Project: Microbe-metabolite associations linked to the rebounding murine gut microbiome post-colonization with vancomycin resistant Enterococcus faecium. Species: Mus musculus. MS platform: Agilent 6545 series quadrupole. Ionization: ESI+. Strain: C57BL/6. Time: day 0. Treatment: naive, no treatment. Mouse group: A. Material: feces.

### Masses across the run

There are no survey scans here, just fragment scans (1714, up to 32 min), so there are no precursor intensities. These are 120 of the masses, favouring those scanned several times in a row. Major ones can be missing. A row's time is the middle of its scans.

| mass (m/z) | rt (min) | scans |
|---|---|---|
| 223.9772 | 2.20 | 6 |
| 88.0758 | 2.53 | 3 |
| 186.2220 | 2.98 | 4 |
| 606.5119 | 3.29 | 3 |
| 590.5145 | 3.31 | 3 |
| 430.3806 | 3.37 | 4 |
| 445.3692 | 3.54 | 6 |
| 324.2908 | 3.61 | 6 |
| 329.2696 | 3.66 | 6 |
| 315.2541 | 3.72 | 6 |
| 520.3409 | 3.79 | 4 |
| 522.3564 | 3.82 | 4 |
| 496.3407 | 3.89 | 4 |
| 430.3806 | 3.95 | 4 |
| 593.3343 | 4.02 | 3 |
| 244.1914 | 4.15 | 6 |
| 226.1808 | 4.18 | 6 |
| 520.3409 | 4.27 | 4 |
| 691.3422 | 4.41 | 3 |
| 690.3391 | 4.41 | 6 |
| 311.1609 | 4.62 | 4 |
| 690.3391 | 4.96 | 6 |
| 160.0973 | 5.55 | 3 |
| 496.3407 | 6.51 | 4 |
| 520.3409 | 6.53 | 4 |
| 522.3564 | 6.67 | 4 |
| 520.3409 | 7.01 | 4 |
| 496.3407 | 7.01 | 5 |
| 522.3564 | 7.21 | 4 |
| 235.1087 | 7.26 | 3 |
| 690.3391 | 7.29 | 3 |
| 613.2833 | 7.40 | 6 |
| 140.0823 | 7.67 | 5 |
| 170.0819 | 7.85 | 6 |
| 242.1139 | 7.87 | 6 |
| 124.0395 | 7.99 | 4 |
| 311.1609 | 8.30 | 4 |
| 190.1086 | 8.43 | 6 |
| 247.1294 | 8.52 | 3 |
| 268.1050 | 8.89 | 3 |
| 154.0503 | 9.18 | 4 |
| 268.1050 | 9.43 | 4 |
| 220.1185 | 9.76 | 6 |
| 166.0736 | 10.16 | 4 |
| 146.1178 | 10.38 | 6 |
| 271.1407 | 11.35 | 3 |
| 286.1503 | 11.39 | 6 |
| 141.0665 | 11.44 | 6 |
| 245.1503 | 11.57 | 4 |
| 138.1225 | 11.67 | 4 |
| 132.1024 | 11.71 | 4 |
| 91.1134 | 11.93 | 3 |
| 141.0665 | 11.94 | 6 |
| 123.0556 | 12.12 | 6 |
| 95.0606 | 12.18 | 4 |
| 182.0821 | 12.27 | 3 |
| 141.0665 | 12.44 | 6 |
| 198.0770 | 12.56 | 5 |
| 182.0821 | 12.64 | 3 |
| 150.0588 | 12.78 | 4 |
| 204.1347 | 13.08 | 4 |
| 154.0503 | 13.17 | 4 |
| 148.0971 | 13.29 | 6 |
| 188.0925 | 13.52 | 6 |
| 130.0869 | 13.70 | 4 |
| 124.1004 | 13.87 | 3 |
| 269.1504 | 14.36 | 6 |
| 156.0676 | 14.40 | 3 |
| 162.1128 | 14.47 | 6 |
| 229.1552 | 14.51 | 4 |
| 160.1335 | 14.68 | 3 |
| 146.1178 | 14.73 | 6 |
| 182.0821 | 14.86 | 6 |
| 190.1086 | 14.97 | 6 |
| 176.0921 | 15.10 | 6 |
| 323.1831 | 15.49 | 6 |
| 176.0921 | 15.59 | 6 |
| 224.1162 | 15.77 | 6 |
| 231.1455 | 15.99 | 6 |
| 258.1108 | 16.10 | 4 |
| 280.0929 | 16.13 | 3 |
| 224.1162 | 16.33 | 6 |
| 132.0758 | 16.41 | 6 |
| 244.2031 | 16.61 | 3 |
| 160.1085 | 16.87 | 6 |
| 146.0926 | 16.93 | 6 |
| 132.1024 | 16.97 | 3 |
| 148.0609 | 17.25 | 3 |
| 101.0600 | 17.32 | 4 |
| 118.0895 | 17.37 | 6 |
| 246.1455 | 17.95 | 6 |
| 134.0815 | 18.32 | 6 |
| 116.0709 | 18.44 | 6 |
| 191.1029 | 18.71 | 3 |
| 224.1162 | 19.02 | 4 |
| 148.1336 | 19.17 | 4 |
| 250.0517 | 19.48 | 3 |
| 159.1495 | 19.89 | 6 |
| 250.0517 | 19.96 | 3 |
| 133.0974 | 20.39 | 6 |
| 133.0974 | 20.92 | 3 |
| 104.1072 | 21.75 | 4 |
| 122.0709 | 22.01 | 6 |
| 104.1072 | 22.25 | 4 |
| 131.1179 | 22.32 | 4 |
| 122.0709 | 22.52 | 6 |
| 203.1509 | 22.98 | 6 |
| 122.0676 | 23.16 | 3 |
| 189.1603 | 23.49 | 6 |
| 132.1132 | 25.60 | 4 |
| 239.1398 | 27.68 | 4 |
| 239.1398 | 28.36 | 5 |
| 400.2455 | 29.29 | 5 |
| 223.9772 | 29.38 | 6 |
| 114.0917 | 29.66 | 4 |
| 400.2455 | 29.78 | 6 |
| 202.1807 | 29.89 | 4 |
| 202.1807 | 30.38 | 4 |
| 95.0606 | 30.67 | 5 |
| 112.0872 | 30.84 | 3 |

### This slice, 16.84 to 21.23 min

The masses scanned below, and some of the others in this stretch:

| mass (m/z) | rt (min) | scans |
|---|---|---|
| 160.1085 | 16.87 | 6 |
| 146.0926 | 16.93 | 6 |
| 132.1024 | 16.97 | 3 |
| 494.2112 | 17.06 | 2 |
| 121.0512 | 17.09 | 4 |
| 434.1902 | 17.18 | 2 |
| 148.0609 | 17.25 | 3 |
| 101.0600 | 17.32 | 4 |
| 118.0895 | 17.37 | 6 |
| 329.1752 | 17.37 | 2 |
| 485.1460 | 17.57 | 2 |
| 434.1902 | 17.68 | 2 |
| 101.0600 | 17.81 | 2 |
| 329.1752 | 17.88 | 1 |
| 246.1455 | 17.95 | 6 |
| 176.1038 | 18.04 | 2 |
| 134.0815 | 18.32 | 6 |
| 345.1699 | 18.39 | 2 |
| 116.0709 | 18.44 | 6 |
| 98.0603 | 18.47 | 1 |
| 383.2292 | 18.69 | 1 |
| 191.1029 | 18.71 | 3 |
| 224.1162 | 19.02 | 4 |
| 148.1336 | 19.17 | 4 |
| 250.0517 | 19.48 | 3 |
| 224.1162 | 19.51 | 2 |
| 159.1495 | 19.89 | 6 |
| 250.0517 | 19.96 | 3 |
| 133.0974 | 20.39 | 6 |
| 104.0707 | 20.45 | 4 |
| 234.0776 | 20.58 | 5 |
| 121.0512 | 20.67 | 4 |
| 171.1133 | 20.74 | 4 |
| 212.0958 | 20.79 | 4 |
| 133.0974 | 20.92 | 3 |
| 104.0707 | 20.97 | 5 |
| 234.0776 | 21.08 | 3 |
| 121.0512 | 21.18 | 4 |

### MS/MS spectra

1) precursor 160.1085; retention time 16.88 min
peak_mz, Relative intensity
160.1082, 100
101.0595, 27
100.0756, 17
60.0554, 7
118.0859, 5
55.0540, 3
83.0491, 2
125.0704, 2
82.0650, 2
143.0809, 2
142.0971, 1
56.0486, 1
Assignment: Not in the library, but it fragments like 4-guanidinobutanoic acid (NC(N)=NCCCC(=O)O) offset by +14.0157 = +CH2. Formula C6H13N3O2, [M+H]+. The formula is firmer than the structure.
Annotated peaks:
55.0540 C4H7+
56.0486 C3H6N+
82.0650 C5H8N+ loss of CH6N2O2
83.0491 C5H7O+ loss of CH7N3O
100.0756 C5H10NO+ loss of CH4N2O
101.0595 C5H9O2+ loss of CH5N3
118.0859 C5H12NO2+ loss of CH2N2
125.0704 C6H9N2O+ loss of H2O + NH3
142.0971 C6H12N3O+ loss of H2O
143.0809 C6H11N2O2+ loss of NH3
160.1082 C6H14N3O2+ precursor

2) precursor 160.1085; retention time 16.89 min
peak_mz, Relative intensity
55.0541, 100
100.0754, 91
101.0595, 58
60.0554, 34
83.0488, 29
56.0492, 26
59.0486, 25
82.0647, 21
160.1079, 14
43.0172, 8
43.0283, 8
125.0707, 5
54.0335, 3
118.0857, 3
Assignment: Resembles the [M+H]+ spectrum of 4-guanidinobutanoic acid (NC(N)=NCCCC(=O)O, m/z 146.0924); the precursor differs by +CH2. So [M+H]+ of C6H13N3O2. Reads as one more CH2 (methylated form or homolog). The link is tentative.
Annotated peaks:
43.0172 C2H3O+
55.0541 C4H7+
56.0492 C3H6N+
59.0486 C3H7O+
82.0647 C5H8N+ loss of CH6N2O2
83.0488 C5H7O+ loss of CH7N3O
100.0754 C5H10NO+ loss of CH4N2O
101.0595 C5H9O2+ loss of CH5N3
118.0857 C5H12NO2+ loss of CH2N2
125.0707 C6H9N2O+ loss of H2O + NH3
160.1079 C6H14N3O2+ precursor

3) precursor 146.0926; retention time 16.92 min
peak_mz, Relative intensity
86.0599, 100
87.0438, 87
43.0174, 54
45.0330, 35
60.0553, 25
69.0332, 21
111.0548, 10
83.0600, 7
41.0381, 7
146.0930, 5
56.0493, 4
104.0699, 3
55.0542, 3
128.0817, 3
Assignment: 4-guanidinobutanoic acid, C5H11N3O2, [M+H]+, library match (level 2). SMILES NC(N)=NCCCC(=O)O.
Annotated peaks:
41.0381 C3H5+
43.0174 C2H3O+
45.0330 C2H5O+
56.0493 C3H6N+ loss of C2H6N2O2
69.0332 C4H5O+ loss of CH7N3O
83.0600 C4H7N2+ loss of CH5NO2
86.0599 C4H8NO+ loss of CH4N2O
87.0438 C4H7O2+ (piece *CCCC(=O)O)
104.0699 C4H10NO2+ loss of CH2N2
111.0548 C5H7N2O+ loss of H2O + NH3
128.0817 C5H10N3O+ loss of H2O
146.0930 C5H12N3O2+ precursor

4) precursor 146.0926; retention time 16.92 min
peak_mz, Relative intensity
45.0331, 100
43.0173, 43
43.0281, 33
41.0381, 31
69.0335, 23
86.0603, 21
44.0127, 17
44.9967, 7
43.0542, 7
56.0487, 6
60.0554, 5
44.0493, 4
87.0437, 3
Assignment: 4-guanidinobutanoic acid, C5H11N3O2, [M+H]+, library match (level 2). SMILES NC(N)=NCCCC(=O)O.
Annotated peaks:
41.0381 C3H5+
43.0173 C2H3O+
43.0542 C3H7+
44.0127 CH2NO+
44.0493 C2H6N+
44.9967 CHO2+
45.0331 C2H5O+
56.0487 C3H6N+ loss of C2H6N2O2
69.0335 C4H5O+ loss of CH7N3O
86.0603 C4H8NO+ loss of CH4N2O
87.0437 C4H7O2+ (piece *CCCC(=O)O)

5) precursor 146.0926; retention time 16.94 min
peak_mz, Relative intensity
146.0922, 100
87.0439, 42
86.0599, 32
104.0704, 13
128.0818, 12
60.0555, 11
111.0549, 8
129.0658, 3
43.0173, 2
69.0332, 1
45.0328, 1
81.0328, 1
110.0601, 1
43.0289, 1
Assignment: Level 2: 4-guanidinobutanoic acid | C5H11N3O2 | [M+H]+ | C(CCN=C(N)N)C(=O)O.
Annotated peaks:
43.0173 C2H3O+
45.0328 C2H5O+
69.0332 C4H5O+ loss of CH7N3O
86.0599 C4H8NO+ loss of CH4N2O
87.0439 C4H7O2+ (piece *CCCC(=O)O)
104.0704 C4H10NO2+ loss of CH2N2
111.0549 C5H7N2O+ loss of H2O + NH3
128.0818 C5H10N3O+ loss of H2O
129.0658 C5H9N2O2+ loss of NH3
146.0922 C5H12N3O2+ precursor

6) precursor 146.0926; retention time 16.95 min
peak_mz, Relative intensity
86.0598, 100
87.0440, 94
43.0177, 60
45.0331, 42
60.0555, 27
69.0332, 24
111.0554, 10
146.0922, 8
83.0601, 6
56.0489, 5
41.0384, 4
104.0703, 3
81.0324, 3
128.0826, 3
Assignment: C5H11N3O2, seen as [M+H]+. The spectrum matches 4-guanidinobutanoic acid, NC(N)=NCCCC(=O)O (MSI level 2).
Annotated peaks:
41.0384 C3H5+
43.0177 C2H3O+
45.0331 C2H5O+
56.0489 C3H6N+ loss of C2H6N2O2
69.0332 C4H5O+ loss of CH7N3O
83.0601 C4H7N2+ loss of CH5NO2
86.0598 C4H8NO+ loss of CH4N2O
87.0440 C4H7O2+ (piece *CCCC(=O)O)
104.0703 C4H10NO2+ loss of CH2N2
111.0554 C5H7N2O+ loss of H2O + NH3
146.0922 C5H12N3O2+ precursor

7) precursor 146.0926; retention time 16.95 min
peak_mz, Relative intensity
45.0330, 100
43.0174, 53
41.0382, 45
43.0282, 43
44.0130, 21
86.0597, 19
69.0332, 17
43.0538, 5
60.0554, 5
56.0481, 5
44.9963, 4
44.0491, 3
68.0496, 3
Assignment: 4-guanidinobutanoic acid, C5H11N3O2, [M+H]+, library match (level 2). SMILES NC(N)=NCCCC(=O)O.
Annotated peaks:
41.0382 C3H5+
43.0174 C2H3O+
43.0538 C3H7+
44.0130 CH2NO+
44.0491 C2H6N+
44.9963 CHO2+
45.0330 C2H5O+
68.0496 C4H6N+ loss of CH6N2O2
69.0332 C4H5O+ loss of CH7N3O
86.0597 C4H8NO+ loss of CH4N2O

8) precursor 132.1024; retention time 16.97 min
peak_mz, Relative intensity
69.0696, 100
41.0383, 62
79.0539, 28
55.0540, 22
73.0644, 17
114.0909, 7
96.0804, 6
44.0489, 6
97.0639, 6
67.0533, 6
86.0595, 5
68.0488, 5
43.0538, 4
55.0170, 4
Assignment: The ion is C6H14NO2+. Estimated probability 1.00. Likely class: Fatty Acyls.
Annotated peaks:
41.0383 C3H5+ loss of C3H9NO2
43.0538 C3H7+ loss of C3H7NO2
44.0489 C2H6N+ loss of C4H8O2
55.0170 C3H3O+
55.0540 C4H7+ loss of C2H7NO2
67.0533 C5H7+
68.0488 C4H6N+
69.0696 C5H9+ loss of CH5NO2
73.0644 C4H9O+ loss of C2H5NO
79.0539 C6H7+ loss of 2 H2O + NH3
86.0595 C4H8NO+ loss of C2H6O
96.0804 C6H10N+ loss of 2 H2O
97.0639 C6H9O+ loss of H2O + NH3
114.0909 C6H12NO+ loss of H2O

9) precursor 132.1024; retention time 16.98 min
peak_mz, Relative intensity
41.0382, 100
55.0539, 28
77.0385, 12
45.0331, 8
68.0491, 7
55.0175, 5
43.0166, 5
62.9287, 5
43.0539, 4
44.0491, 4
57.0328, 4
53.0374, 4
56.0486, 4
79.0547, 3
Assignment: The ion is C6H14NO2+. Estimated probability 1.00.
Annotated peaks:
41.0382 C3H5+ loss of C3H9NO2
43.0539 C3H7+ loss of C3H7NO2
44.0491 C2H6N+ loss of C4H8O2
45.0331 C2H5O+ loss of C4H9NO
55.0175 C3H3O+
55.0539 C4H7+ loss of C2H7NO2
57.0328 C3H5O+ loss of C3H9NO
68.0491 C4H6N+

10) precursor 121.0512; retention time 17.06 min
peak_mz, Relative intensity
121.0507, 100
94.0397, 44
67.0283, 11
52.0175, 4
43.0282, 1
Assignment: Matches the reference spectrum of Purine. Formula C5H4N4, ion [M+H]+, structure c1ncc2nc[nH]c2n1.
Annotated peaks:
52.0175 C3H2N+ loss of C2H3N3
67.0283 C3H3N2+ loss of C2H2N2
94.0397 C4H4N3+ loss of HCN
121.0507 C5H5N4+ precursor

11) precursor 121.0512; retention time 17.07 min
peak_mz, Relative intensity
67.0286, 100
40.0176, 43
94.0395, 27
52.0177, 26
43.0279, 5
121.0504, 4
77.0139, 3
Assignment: Putatively Purine (C5H4N4, [M+H]+): c1ncc2nc[nH]c2n1.
Annotated peaks:
40.0176 C2H2N+ loss of C3H3N3
52.0177 C3H2N+ loss of C2H3N3
67.0286 C3H3N2+ loss of C2H2N2
94.0395 C4H4N3+ loss of HCN
121.0504 C5H5N4+ precursor

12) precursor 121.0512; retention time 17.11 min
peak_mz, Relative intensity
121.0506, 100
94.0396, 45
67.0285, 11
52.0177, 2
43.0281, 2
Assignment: Purine, C5H4N4, [M+H]+, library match (level 2). SMILES c1ncc2nc[nH]c2n1.
Annotated peaks:
52.0177 C3H2N+ loss of C2H3N3
67.0285 C3H3N2+ loss of C2H2N2
94.0396 C4H4N3+ loss of HCN
121.0506 C5H5N4+ precursor

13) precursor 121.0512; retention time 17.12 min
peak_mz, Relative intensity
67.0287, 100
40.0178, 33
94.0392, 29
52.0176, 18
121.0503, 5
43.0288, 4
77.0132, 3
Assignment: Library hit: Purine; C5H4N4; [M+H]+; c1ncc2nc[nH]c2n1.
Annotated peaks:
40.0178 C2H2N+ loss of C3H3N3
52.0176 C3H2N+ loss of C2H3N3
67.0287 C3H3N2+ loss of C2H2N2
94.0392 C4H4N3+ loss of HCN
121.0503 C5H5N4+ precursor

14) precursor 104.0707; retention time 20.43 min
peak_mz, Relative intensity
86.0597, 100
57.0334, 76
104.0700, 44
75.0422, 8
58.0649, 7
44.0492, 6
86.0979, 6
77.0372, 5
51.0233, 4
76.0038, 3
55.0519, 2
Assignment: Tentatively 3-aminoisobutanoic acid, CC(CN)C(=O)O or a related isomer (C4H9NO2, [M+H]+). Estimated probability 0.68.
Candidates for C4H9NO2 [M+H]+, with the chance of each:
3-aminoisobutanoic acid, CC(CN)C(=O)O (0.39)
not listed (0.61)
Annotated peaks:
44.0492 C2H6N+ loss of C2H4O2
57.0334 C3H5O+ loss of CH5NO
58.0649 C3H8N+ loss of CH2O2
86.0597 C4H8NO+ loss of H2O
104.0700 C4H10NO2+ precursor

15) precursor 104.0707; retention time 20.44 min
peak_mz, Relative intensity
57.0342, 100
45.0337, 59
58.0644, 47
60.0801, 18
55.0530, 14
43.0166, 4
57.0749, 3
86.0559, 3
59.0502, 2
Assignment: Likely 3-aminoisobutanoic acid, CC(CN)C(=O)O (C4H9NO2, [M+H]+). This scan alone may not settle the call. Estimated probability 0.86.
Candidates for C4H9NO2 [M+H]+, with the chance of each:
3-aminoisobutanoic acid, CC(CN)C(=O)O (0.86)
not listed (0.14)
Annotated peaks:
45.0337 C2H5O+ loss of C2H5NO
57.0342 C3H5O+ loss of CH5NO
58.0644 C3H8N+ loss of CH2O2
60.0801 C3H10N+ loss of CO2

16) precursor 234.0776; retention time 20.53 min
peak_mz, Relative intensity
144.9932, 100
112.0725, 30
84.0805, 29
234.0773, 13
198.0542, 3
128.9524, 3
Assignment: Likely formula C7H17NO4S ([M+Na]+, ion C7H17NNaO4S+). Estimated probability 0.85.
Candidates for C7H17NO4S [M+Na]+, with the chance of each:
C[N+](C)(CCO)CCCS(=O)(=O)[O-] (0.49)
not listed (0.51)
Annotated peaks:
84.0805 C5H10N+
112.0725 C4H11NNaO+
144.9932 C3H6NaO3S+ loss of C4H11NO
234.0773 C7H17NNaO4S+ precursor

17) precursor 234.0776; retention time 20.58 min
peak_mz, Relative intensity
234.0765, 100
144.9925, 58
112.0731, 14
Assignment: Likely formula C7H17NO4S ([M+Na]+, ion C7H17NNaO4S+). Estimated probability 0.88.
Candidates for C7H17NO4S [M+Na]+, with the chance of each:
C[N+](C)(CCO)CCCS(=O)(=O)[O-] (0.51)
not listed (0.49)
Annotated peaks:
112.0731 C4H11NNaO+
144.9925 C3H6NaO3S+ loss of C4H11NO
234.0765 C7H17NNaO4S+ precursor

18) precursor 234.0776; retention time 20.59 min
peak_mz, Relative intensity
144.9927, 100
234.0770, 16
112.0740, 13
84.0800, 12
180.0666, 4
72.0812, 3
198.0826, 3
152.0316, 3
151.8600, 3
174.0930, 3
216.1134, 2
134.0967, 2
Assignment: Likely formula C7H17NO4S ([M+Na]+, ion C7H17NNaO4S+). Estimated probability 0.83.
Candidates for C7H17NO4S [M+Na]+, with the chance of each:
C[N+](C)(CCO)CCCS(=O)(=O)[O-] (0.48)
not listed (0.52)
Annotated peaks:
84.0800 C5H10N+
112.0740 C4H11NNaO+
144.9927 C3H6NaO3S+ loss of C4H11NO
234.0770 C7H17NNaO4S+ precursor

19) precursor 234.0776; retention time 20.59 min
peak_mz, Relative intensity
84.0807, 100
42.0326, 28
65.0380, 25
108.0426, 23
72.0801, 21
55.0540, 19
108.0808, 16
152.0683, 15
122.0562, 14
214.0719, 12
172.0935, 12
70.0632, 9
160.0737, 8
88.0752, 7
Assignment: Likely formula C7H17NO4S ([M+Na]+, ion C7H17NNaO4S+). This scan alone may not settle the call. Estimated probability 0.92.
Candidates for C7H17NO4S [M+Na]+, with the chance of each:
C[N+](C)(CCO)CCCS(=O)(=O)[O-] (0.36)
CCN(CCO)CCCS(=O)(=O)O (in silico) (0.04)
not listed (0.60)
Annotated peaks:
55.0540 C4H7+
65.0380 C5H5+
72.0801 C4H10N+
84.0807 C5H10N+
88.0752 C4H10NO+
108.0808 C7H10N+
172.0935 C6H15NNaO3+ loss of CH2OS

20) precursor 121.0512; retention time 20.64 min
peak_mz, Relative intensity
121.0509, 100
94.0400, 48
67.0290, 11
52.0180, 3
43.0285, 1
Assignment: Likely Purine, c1ncc2nc[nH]c2n1 (C5H4N4, [M+H]+). Estimated probability 0.86.
Candidates for C5H4N4 [M+H]+, with the chance of each:
Purine, c1ncc2nc[nH]c2n1 (0.86)
not listed (0.14)
Annotated peaks:
52.0180 C3H2N+ loss of C2H3N3
67.0290 C3H3N2+ loss of C2H2N2
94.0400 C4H4N3+ loss of HCN
121.0509 C5H5N4+ precursor

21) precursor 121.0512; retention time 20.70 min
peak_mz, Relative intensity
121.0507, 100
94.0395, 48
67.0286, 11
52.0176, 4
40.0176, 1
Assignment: Likely Purine, c1ncc2nc[nH]c2n1 (C5H4N4, [M+H]+). Estimated probability 0.86.
Candidates for C5H4N4 [M+H]+, with the chance of each:
Purine, c1ncc2nc[nH]c2n1 (0.86)
not listed (0.14)
Annotated peaks:
52.0176 C3H2N+ loss of C2H3N3
67.0286 C3H3N2+ loss of C2H2N2
94.0395 C4H4N3+ loss of HCN
121.0507 C5H5N4+ precursor

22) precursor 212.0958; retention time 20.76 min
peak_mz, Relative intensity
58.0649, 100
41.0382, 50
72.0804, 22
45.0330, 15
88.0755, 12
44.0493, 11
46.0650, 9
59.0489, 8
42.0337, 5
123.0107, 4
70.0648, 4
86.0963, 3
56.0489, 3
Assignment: Likely C[N+](C)(CCO)CCCS(=O)(=O)[O-] (C7H18NO4S, [M]+). Estimated probability 0.81.
Candidates for C7H17NO4S [M]+, with the chance of each:
C[N+](C)(CCO)CCCS(=O)(=O)[O-] (0.81)
not listed (0.19)
Annotated peaks:
41.0382 C3H5+
42.0337 C2H4N+
44.0493 C2H6N+
45.0330 C2H5O+
46.0650 C2H8N+
58.0649 C3H8N+ dimethyliminium
59.0489 C3H7O+
72.0804 C4H10N+
88.0755 C4H10NO+
123.0107 C3H7O3S+ loss of C4H11NO

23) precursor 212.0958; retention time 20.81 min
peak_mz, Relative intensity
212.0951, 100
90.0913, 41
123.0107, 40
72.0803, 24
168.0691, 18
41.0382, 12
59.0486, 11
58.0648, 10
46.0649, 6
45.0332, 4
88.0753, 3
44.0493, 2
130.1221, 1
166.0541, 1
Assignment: The ion is C7H18NO4S+. Estimated probability 1.00.
Annotated peaks:
41.0382 C3H5+
45.0332 C2H5O+
46.0649 C2H8N+
58.0648 C3H8N+
59.0486 C3H7O+
72.0803 C4H10N+
88.0753 C4H10NO+
90.0913 C4H12NO+
123.0107 C3H7O3S+ loss of C4H11NO
168.0691 C5H14NO3S+ loss of C2H4O
212.0951 C7H18NO4S+ precursor

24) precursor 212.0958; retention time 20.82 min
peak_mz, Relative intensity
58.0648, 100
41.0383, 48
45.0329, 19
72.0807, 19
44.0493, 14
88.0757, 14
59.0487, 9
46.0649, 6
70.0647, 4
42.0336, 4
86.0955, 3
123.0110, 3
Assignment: Likely C[N+](C)(CCO)CCCS(=O)(=O)[O-] (C7H18NO4S, [M]+). Estimated probability 0.81.
Candidates for C7H17NO4S [M]+, with the chance of each:
C[N+](C)(CCO)CCCS(=O)(=O)[O-] (0.81)
not listed (0.19)
Annotated peaks:
41.0383 C3H5+
42.0336 C2H4N+
44.0493 C2H6N+
45.0329 C2H5O+
46.0649 C2H8N+
58.0648 C3H8N+ dimethyliminium
59.0487 C3H7O+
70.0647 C4H8N+
72.0807 C4H10N+
88.0757 C4H10NO+

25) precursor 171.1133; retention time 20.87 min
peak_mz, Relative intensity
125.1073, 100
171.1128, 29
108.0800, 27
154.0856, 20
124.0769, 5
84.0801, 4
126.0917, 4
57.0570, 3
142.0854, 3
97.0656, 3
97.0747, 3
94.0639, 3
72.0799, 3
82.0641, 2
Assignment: Likely formula C8H14N2O2 ([M+H]+, ion C8H15N2O2+). Estimated probability 0.88.
Annotated peaks:
84.0801 C5H10N+ loss of C3H5NO2
108.0800 C7H10N+ loss of CH5NO2
125.1073 C7H13N2+ loss of CH2O2
126.0917 C7H12NO+ loss of CH3NO
154.0856 C8H12NO2+ loss of NH3
171.1128 C8H15N2O2+ precursor

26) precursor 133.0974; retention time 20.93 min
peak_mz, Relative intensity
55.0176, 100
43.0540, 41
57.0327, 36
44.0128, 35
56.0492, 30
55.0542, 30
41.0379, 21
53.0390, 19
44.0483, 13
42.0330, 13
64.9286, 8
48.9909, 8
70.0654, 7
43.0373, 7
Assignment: Likely formula C5H12N2O2 ([M+H]+, ion C5H13N2O2+). Estimated probability 0.78.
Annotated peaks:
41.0379 C3H5+ loss of C2H8N2O2
42.0330 C2H4N+ loss of C3H9NO2
43.0540 C3H7+ loss of C2H6N2O2
44.0128 CH2NO+ loss of C4H11NO
53.0390 C4H5+
55.0176 C3H3O+
55.0542 C4H7+ loss of CH6N2O2
56.0492 C3H6N+ loss of C2H7NO2
57.0327 C3H5O+ loss of C2H8N2O
70.0654 C4H8N+ loss of CH5NO2

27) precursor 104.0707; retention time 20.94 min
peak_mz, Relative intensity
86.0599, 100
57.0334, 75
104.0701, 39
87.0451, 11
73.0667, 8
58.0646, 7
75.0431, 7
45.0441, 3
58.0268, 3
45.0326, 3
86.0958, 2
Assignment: Tentatively 3-aminoisobutanoic acid, CC(CN)C(=O)O or a related isomer (C4H9NO2, [M+H]+). Estimated probability 0.68.
Candidates for C4H9NO2 [M+H]+, with the chance of each:
3-aminoisobutanoic acid, CC(CN)C(=O)O (0.39)
not listed (0.61)
Annotated peaks:
57.0334 C3H5O+ loss of CH5NO
58.0646 C3H8N+ loss of CH2O2
75.0431 C3H7O2+ loss of CH3N
86.0599 C4H8NO+ loss of H2O
104.0701 C4H10NO2+ precursor

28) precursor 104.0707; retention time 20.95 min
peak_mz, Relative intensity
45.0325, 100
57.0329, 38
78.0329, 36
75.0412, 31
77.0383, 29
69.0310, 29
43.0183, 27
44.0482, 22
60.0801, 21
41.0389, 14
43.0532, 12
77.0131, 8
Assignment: Likely 3-aminoisobutanoic acid, CC(CN)C(=O)O (C4H9NO2, [M+H]+). This scan alone may not settle the call. Estimated probability 0.80.
Candidates for C4H9NO2 [M+H]+, with the chance of each:
3-aminoisobutanoic acid, CC(CN)C(=O)O (0.80)
not listed (0.20)
Annotated peaks:
41.0389 C3H5+ loss of CH5NO2
43.0183 C2H3O+ loss of C2H7NO
43.0532 C3H7+ loss of CH3NO2
45.0325 C2H5O+ loss of C2H5NO
57.0329 C3H5O+ loss of CH5NO
60.0801 C3H10N+ loss of CO2

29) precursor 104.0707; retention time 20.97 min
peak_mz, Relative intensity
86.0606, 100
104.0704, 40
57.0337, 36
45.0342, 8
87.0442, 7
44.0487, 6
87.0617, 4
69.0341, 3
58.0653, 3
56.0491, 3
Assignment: Likely 3-aminoisobutanoic acid, CC(CN)C(=O)O (C4H9NO2, [M+H]+). This scan alone may not settle the call. Estimated probability 0.86.
Candidates for C4H9NO2 [M+H]+, with the chance of each:
3-aminoisobutanoic acid, CC(CN)C(=O)O (0.86)
not listed (0.14)
Annotated peaks:
44.0487 C2H6N+ loss of C2H4O2
45.0342 C2H5O+ loss of C2H5NO
57.0337 C3H5O+ loss of CH5NO
86.0606 C4H8NO+ loss of H2O
87.0442 C4H7O2+ loss of NH3
104.0704 C4H10NO2+ precursor

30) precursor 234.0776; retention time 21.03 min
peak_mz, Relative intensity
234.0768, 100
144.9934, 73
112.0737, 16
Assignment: Likely formula C7H17NO4S ([M+Na]+, ion C7H17NNaO4S+). Estimated probability 0.88. Likely class: Organic sulfonic acids and derivatives.
Candidates for C7H17NO4S [M+Na]+, with the chance of each:
C[N+](C)(CCO)CCCS(=O)(=O)[O-] (0.51)
not listed (0.49)
Annotated peaks:
112.0737 C4H11NNaO+
144.9934 C3H6NaO3S+ loss of C4H11NO
234.0768 C7H17NNaO4S+ precursor

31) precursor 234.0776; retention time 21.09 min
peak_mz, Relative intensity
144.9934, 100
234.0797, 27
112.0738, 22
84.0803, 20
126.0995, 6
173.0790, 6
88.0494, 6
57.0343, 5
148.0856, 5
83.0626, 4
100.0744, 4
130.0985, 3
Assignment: Likely formula C7H17NO4S ([M+Na]+, ion C7H17NNaO4S+). Estimated probability 0.89. Likely class: Organic sulfonic acids and derivatives. This scan alone may not settle the call.
Candidates for C7H17NO4S [M+Na]+, with the chance of each:
C[N+](C)(CCO)CCCS(=O)(=O)[O-] (0.37)
not listed (0.63)
Annotated peaks:
57.0343 C3H5O+
84.0803 C5H10N+
112.0738 C4H11NNaO+
144.9934 C3H6NaO3S+ loss of C4H11NO
173.0790 C6H14NaO4+ loss of CH3NS

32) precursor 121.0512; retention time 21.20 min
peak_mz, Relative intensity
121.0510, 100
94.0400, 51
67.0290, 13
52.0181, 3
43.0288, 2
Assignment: Likely Purine, c1ncc2nc[nH]c2n1 (C5H4N4, [M+H]+). Estimated probability 0.86.
Candidates for C5H4N4 [M+H]+, with the chance of each:
Purine, c1ncc2nc[nH]c2n1 (0.86)
not listed (0.14)
Annotated peaks:
52.0181 C3H2N+ loss of C2H3N3
67.0290 C3H3N2+ loss of C2H2N2
94.0400 C4H4N3+ loss of HCN
121.0510 C5H5N4+ precursor

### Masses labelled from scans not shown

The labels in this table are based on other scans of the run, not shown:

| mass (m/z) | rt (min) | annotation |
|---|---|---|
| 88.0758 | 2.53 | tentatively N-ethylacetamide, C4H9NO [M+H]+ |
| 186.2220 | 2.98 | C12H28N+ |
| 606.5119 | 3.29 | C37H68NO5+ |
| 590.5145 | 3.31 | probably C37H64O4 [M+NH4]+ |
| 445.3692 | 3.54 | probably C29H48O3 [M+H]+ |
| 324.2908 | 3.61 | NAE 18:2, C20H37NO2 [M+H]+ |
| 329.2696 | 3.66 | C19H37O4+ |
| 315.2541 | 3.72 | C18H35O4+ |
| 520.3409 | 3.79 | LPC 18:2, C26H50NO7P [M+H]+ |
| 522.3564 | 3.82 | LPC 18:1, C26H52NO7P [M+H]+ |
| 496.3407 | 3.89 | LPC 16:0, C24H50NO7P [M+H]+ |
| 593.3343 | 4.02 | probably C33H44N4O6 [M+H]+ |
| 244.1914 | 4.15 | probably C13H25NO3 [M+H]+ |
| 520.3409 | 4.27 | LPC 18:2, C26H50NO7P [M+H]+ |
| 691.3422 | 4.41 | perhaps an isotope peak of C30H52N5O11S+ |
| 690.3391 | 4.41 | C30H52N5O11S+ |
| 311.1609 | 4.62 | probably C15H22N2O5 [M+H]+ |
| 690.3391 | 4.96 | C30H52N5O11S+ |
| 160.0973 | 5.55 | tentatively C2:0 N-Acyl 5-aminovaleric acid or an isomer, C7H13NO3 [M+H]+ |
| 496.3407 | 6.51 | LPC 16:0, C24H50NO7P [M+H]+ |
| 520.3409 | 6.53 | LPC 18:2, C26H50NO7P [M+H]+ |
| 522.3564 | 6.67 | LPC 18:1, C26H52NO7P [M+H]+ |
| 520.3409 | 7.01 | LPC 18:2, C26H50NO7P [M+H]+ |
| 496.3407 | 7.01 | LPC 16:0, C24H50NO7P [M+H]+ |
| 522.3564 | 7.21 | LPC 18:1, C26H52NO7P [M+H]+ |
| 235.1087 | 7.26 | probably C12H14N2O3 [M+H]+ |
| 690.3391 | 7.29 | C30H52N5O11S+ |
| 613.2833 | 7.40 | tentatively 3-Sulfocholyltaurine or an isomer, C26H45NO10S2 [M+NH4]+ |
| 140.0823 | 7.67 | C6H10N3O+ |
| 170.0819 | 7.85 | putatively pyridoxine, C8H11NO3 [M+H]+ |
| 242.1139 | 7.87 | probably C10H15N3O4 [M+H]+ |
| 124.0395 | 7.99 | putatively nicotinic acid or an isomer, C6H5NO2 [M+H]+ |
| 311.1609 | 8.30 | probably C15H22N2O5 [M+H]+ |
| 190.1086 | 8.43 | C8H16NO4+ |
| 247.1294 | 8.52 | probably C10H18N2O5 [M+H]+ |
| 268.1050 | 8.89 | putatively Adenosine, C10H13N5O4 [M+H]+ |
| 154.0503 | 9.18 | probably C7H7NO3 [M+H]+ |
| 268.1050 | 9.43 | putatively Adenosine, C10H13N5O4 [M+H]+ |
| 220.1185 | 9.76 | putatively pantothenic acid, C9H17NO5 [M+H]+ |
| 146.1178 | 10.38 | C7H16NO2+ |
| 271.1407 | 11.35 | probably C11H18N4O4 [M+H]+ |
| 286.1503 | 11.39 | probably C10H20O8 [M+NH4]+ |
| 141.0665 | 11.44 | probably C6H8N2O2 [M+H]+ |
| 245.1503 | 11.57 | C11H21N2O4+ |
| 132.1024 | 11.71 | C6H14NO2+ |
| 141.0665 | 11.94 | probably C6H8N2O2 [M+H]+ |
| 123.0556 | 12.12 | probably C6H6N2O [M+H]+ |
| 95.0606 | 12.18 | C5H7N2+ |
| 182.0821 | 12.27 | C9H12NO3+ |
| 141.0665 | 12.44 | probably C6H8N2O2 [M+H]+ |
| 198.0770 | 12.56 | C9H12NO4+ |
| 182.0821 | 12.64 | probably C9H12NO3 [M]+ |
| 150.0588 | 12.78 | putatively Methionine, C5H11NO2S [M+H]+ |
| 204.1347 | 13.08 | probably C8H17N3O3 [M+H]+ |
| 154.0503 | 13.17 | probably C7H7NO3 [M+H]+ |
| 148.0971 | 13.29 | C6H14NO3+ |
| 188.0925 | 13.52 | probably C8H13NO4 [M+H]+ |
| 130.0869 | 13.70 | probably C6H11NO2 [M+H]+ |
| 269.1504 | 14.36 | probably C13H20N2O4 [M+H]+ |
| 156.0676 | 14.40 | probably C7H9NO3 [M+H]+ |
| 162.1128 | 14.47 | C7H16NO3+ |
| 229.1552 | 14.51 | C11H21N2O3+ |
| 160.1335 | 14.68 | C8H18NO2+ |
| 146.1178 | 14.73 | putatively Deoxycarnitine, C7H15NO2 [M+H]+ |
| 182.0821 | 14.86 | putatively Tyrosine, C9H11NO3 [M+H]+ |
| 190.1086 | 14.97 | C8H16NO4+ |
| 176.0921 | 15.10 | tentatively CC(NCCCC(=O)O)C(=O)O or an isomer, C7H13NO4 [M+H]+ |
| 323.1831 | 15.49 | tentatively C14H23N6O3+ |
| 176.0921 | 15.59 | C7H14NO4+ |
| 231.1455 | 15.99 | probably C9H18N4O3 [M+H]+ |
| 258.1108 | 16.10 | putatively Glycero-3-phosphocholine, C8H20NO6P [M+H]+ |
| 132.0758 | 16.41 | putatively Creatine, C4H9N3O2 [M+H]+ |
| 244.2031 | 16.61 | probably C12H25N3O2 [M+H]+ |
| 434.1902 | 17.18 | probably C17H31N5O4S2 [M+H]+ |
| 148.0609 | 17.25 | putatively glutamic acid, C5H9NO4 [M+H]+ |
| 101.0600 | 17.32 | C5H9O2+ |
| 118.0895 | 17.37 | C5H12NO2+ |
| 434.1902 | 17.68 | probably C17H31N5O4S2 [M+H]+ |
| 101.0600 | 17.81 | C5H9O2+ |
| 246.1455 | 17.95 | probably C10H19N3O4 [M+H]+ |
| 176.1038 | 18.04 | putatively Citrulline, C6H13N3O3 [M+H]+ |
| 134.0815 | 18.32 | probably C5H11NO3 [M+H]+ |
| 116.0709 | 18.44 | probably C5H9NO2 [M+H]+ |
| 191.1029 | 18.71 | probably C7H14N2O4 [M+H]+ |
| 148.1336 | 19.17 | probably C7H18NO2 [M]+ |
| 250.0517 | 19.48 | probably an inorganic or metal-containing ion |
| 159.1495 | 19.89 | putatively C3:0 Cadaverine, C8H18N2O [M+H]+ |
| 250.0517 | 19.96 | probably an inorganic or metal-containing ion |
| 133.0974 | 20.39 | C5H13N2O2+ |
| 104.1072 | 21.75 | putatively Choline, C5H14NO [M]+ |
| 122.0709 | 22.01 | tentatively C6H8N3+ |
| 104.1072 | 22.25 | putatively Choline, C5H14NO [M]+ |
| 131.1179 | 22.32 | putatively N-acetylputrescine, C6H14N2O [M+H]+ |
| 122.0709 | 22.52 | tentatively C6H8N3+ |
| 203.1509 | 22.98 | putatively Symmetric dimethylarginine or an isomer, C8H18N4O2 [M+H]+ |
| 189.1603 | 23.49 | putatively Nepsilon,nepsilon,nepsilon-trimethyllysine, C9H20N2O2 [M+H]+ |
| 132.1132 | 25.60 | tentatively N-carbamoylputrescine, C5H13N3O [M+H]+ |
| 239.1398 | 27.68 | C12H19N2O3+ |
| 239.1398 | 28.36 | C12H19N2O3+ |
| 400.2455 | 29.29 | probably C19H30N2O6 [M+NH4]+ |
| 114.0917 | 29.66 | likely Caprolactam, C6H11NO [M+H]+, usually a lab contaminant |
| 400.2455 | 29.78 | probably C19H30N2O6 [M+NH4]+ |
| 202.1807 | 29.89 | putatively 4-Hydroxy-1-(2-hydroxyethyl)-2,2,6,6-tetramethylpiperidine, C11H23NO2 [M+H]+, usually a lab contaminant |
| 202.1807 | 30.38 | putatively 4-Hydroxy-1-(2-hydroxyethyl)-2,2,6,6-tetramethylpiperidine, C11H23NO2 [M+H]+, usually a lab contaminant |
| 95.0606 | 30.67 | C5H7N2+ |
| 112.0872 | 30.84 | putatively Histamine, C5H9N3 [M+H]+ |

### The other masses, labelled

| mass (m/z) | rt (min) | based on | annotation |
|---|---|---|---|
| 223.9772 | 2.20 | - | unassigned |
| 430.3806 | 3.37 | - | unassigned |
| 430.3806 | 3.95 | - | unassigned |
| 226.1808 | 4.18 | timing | probably [M+H-H2O]+ of the molecule that gives 244.1914 (C13H25NO3) |
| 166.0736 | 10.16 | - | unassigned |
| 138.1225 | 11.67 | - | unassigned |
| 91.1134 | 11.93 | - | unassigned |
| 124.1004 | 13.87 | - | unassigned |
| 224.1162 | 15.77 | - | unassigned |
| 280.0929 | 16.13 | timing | probably [M+Na]+ of the molecule that gives 258.1108 (putatively Glycero-3-phosphocholine) |
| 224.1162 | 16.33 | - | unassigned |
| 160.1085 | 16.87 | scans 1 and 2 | probably C6H13N3O2 [M+H]+ |
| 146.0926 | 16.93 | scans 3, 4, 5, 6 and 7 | putatively 4-guanidinobutanoic acid, C5H11N3O2 [M+H]+ |
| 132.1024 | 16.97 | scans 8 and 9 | C6H14NO2+ |
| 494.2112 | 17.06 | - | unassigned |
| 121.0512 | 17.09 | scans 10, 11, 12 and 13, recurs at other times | putatively Purine, C5H4N4 [M+H]+ (perhaps background, or a peak's tail) |
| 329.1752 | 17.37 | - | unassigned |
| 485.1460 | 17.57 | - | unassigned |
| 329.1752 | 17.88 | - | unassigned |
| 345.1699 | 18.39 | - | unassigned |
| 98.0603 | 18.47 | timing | probably [M+H-H2O]+ of the molecule that gives 116.0709 (C5H9NO2) |
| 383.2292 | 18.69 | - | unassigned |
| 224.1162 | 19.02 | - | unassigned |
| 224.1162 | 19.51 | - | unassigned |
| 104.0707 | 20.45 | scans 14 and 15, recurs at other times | likely 3-aminoisobutanoic acid, C4H9NO2 [M+H]+ (perhaps background, or a peak's tail) |
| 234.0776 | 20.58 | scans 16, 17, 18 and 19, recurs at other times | probably C7H17NO4S [M+Na]+ (perhaps background, or a peak's tail) |
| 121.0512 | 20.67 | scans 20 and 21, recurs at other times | likely Purine, C5H4N4 [M+H]+ (perhaps background, or a peak's tail) |
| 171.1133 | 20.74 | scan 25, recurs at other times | probably C8H14N2O2 [M+H]+ (perhaps background, or a peak's tail) |
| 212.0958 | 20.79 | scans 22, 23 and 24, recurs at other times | likely C[N+](C)(CCO)CCCS(=O)(=O)[O-], C7H18NO4S [M]+, usually a lab contaminant (perhaps background, or a peak's tail) |
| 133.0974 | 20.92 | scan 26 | probably C5H12N2O2 [M+H]+ |
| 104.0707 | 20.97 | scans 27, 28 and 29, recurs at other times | likely 3-aminoisobutanoic acid, C4H9NO2 [M+H]+ (perhaps background, or a peak's tail) |
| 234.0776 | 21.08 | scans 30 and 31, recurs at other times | probably C7H17NO4S [M+Na]+ (perhaps background, or a peak's tail) |
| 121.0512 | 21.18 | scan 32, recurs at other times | likely Purine, C5H4N4 [M+H]+ (perhaps background, or a peak's tail) |
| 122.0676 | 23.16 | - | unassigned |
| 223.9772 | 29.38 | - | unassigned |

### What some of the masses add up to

- At 4.15 min, 2 masses probably come from one molecule, C13H25NO3: 244.1914 [M+H]+ and 226.1808 [M+H-H2O]+.
- At 16.10 min, 2 masses probably come from one molecule, putatively Glycero-3-phosphocholine (C8H20NO6P): 258.1108 [M+H]+ and 280.0929 [M+Na]+.
- At 18.44 min, 2 masses probably come from one molecule, C5H9NO2: 116.0709 [M+H]+ and 98.0603 [M+H-H2O]+.